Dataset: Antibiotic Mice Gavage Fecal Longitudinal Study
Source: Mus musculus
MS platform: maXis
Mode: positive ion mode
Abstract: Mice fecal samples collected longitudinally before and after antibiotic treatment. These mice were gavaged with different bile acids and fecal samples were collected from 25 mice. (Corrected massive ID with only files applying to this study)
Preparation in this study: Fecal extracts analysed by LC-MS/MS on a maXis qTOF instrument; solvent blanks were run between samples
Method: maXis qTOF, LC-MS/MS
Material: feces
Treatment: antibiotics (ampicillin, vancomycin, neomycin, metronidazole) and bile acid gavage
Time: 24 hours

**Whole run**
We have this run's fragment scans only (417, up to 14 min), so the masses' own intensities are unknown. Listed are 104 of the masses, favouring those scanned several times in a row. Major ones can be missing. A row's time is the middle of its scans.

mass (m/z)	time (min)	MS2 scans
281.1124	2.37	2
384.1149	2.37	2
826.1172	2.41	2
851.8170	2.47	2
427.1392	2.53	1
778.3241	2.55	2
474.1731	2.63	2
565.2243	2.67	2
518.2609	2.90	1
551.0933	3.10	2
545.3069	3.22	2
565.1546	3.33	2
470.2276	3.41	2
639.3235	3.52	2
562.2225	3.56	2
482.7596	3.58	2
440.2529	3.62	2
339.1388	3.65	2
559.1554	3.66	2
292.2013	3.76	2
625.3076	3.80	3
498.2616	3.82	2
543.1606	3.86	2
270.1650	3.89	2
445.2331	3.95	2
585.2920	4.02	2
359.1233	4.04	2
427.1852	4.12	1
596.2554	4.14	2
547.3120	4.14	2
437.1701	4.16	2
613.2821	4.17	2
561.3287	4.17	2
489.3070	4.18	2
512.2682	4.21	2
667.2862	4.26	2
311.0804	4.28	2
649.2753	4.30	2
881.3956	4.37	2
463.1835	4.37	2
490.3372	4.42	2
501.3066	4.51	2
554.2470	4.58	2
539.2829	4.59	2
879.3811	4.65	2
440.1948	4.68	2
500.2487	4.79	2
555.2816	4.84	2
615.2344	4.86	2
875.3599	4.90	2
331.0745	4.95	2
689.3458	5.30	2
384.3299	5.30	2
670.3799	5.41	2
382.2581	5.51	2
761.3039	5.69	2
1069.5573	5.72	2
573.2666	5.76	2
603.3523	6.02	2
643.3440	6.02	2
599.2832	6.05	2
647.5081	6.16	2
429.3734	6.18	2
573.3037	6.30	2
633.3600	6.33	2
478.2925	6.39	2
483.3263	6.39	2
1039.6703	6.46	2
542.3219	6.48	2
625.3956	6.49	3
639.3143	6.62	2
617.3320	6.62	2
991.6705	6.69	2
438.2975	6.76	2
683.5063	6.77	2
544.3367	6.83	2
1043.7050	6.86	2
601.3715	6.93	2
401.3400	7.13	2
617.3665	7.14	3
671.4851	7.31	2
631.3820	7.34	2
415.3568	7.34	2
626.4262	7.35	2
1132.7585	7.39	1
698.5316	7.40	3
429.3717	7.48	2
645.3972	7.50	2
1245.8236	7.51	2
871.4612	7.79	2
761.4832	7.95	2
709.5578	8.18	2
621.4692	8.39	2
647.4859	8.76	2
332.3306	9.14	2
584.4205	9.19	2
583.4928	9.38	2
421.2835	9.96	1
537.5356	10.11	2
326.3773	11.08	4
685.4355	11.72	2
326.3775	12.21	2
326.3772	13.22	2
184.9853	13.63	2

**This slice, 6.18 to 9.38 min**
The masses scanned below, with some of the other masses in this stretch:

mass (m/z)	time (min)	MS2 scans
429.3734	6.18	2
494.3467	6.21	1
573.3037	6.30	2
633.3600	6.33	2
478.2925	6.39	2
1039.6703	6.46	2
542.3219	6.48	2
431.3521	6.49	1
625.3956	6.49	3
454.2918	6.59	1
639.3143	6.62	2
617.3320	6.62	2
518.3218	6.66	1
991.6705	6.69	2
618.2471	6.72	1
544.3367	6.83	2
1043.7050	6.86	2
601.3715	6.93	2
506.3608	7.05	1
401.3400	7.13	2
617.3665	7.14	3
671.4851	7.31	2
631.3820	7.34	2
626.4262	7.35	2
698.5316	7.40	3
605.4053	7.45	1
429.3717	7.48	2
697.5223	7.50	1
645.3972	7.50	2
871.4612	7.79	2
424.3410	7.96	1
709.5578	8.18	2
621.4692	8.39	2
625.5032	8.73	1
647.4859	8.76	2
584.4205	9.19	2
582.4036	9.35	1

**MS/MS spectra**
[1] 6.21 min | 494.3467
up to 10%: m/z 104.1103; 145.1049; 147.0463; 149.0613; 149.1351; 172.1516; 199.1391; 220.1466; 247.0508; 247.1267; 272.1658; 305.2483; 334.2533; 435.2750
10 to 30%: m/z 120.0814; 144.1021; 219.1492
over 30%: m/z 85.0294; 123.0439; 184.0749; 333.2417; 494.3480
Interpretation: Level 3: CAR 21:4;O2 | C28H47NO6 | [M+H]+.
Assigned peaks:
494.3480 C28H48NO6+ precursor
435.2750 C25H39O6+
333.2417 C21H33O3+
305.2483 C20H33O2+
184.0749 C12H10NO+
144.1021 C7H14NO2+
123.0439 C7H7O2+
120.0814 C8H10N+

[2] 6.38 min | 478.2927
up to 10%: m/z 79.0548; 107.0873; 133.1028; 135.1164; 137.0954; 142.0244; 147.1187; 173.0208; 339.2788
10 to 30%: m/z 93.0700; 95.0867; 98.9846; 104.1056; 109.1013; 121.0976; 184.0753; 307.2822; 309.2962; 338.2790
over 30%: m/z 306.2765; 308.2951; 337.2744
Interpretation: Ion formula C23H45NO7P+; adduct and structure open. Estimated probability 1.00.
Assigned peaks:
337.2744 C21H37O3+
308.2951 C20H38NO+
184.0753 C12H10NO+
173.0208 C3H10O6P+
137.0954 C9H13O+
135.1164 C10H15+
109.1013 C8H13+
98.9846 H4O4P+
93.0700 C7H9+
79.0548 C6H7+

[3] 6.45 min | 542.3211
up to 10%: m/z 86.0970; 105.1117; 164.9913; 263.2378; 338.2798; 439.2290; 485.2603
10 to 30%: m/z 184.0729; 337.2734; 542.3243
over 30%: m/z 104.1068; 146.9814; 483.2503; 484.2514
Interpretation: Ion C26H50NNaO7P+, likely [M+Na]+ of C26H50NO7P; structure open. Estimated probability 0.98.
Assigned peaks:
542.3243 C26H50NNaO7P+ precursor
485.2603 C23H43NaO7P+
483.2503 C23H41NaO7P+
337.2734 C21H37O3+
146.9814 C2H5NaO4P+
104.1068 C5H14NO+
86.0970 C5H12N+

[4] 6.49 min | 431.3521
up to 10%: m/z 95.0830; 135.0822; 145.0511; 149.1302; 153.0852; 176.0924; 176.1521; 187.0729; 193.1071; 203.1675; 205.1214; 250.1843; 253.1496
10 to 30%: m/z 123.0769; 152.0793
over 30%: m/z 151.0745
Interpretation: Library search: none. Tentative formulas, best first: C28H47O3+, score 0.17.

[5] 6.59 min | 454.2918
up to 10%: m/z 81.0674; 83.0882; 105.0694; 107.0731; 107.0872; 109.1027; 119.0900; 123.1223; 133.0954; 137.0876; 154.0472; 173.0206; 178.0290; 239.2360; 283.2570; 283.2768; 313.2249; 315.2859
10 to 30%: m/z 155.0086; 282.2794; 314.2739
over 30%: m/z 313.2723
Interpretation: Fragments are those of a lysophosphatidylethanolamine. Mass fits LPE 16:0, C21H44NO7P, as [M+H]+.
Assigned peaks:
313.2723 C19H37O3+
282.2794 C18H36NO+
239.2360 C16H31O+

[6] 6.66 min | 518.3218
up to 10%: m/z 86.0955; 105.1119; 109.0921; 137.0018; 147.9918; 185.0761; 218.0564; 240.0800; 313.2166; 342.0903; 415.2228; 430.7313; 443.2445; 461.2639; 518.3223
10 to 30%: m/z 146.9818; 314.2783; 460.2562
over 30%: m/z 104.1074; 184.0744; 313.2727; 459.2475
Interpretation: Tentative: LPC 16:0 (C24H50NO7P, [M+Na]+).
Assigned peaks:
518.3223 C24H50NNaO7P+ precursor
459.2475 C21H41NaO7P+
415.2228 C19H37NaO6P+
313.2727 C19H37O3+
146.9818 C2H5NaO4P+
104.1074 C5H14NO+
86.0955 C5H12N+

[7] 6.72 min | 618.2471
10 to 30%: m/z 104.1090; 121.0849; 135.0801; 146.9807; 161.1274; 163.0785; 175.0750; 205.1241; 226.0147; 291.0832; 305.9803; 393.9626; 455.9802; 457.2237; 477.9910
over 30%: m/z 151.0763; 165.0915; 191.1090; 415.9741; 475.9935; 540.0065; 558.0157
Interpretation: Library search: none. Formula: undetermined. Small ions: 165.0915 C10H13O2+, 121.0849 C5H13O3+.

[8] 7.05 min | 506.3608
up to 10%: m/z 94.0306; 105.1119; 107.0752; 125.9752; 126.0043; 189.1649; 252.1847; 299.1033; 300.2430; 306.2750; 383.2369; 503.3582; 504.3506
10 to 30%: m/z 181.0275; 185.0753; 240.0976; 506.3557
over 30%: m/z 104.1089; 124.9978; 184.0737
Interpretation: Ion formula C26H53NO6P+; adduct and structure open. A better scan would help confirm this.

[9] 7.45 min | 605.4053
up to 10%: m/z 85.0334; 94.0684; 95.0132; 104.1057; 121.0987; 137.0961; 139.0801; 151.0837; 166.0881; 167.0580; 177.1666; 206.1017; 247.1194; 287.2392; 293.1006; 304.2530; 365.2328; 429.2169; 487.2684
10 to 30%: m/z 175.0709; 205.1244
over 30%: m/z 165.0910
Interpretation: Tentative composition C35H57O8+. A better scan would help confirm this. Estimated probability 0.83.
Assigned peaks:
365.2328 C21H33O5+
293.1006 C15H17O6+
165.0910 C10H13O2+
137.0961 C9H13O+
95.0132 C5H3O2+

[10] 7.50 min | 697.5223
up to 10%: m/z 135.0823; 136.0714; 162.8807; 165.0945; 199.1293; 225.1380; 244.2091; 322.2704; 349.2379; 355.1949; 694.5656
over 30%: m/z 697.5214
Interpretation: Tentative composition C37H75N2NaO6P+. This ion alone may not settle the call.

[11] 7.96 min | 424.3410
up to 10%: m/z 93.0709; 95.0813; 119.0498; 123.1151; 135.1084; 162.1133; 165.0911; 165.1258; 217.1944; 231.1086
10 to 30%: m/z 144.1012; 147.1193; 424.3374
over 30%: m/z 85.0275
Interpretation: Ion formula C25H46NO4+; adduct and structure open. Estimated probability 1.00.
Assigned peaks:
424.3374 C25H46NO4+ precursor
217.1944 C16H25+
165.0911 C10H13O2+
162.1133 C7H16NO3+
144.1012 C7H14NO2+
119.0498 C8H7O+
85.0275 C4H5O2+

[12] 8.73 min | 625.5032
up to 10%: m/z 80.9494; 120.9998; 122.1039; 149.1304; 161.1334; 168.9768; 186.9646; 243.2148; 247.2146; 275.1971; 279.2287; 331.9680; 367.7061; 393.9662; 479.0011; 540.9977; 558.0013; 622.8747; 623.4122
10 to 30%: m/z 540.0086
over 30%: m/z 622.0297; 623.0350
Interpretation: Tentative composition C37H69O7+. This ion alone may not settle the call. Much of the strong signal is not assigned to this ion.

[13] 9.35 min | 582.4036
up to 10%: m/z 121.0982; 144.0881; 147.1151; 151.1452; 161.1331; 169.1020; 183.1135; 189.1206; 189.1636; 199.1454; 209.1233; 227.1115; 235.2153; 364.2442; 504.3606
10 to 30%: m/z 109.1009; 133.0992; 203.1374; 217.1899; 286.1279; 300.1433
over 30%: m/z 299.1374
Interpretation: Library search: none. Formula: undetermined. Small ions: 161.1331 C12H17+, 109.1009 C8H13+.

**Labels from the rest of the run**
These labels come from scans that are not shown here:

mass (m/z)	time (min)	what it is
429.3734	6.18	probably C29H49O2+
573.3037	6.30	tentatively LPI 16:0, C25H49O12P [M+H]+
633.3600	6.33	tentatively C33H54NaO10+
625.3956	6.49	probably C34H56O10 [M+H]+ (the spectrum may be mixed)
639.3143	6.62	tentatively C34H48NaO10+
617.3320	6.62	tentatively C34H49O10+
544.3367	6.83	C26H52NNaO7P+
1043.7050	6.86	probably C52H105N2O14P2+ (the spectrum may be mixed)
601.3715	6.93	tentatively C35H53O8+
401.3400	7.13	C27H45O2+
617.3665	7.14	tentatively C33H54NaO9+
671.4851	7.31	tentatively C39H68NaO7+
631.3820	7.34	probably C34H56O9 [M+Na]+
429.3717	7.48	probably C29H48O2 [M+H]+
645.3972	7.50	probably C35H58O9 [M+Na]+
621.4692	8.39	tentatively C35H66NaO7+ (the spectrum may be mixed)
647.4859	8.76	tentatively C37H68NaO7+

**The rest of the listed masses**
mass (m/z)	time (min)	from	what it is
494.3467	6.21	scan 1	CAR 21:4;O2, C28H47NO6 [M+H]+
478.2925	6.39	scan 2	C23H45NO7P+
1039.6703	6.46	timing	probably [2M+H]+ of the molecule that gives 542.3219 (C26H50NO7P)
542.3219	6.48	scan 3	probably C26H50NO7P [M+Na]+
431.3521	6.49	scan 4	unknown
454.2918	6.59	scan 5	LPE 16:0, C21H44NO7P [M+H]+
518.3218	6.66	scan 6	tentatively LPC 16:0 or an isomer, C24H50NO7P [M+Na]+
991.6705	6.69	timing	probably [2M+H]+ of the molecule that gives 518.3218 (tentatively LPC 16:0 or an isomer)
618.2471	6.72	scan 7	unknown
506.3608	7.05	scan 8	probably C26H53NO6P+
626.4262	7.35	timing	probably [M+NH4]+ of the molecule that gives 631.3820 (C34H56O9)
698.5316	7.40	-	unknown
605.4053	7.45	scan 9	tentatively C35H57O8+
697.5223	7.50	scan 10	tentatively C37H75N2NaO6P+
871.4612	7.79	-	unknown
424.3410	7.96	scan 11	C25H46NO4+
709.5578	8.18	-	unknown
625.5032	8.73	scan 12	tentatively C37H69O7+ (the spectrum may be mixed)
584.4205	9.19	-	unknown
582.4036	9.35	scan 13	unknown

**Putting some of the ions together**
- At 6.48 min, 2 masses probably come from one molecule, C26H50NO7P: 542.3219 [M+Na]+ and 1039.6703 [2M+H]+.
- At 6.66 min, 2 masses probably come from one molecule, tentatively LPC 16:0 or an isomer (C24H50NO7P): 518.3218 [M+Na]+ and 991.6705 [2M+H]+.
- At 7.34 min, 2 masses probably come from one molecule, C34H56O9: 631.3820 [M+Na]+ and 626.4262 [M+NH4]+.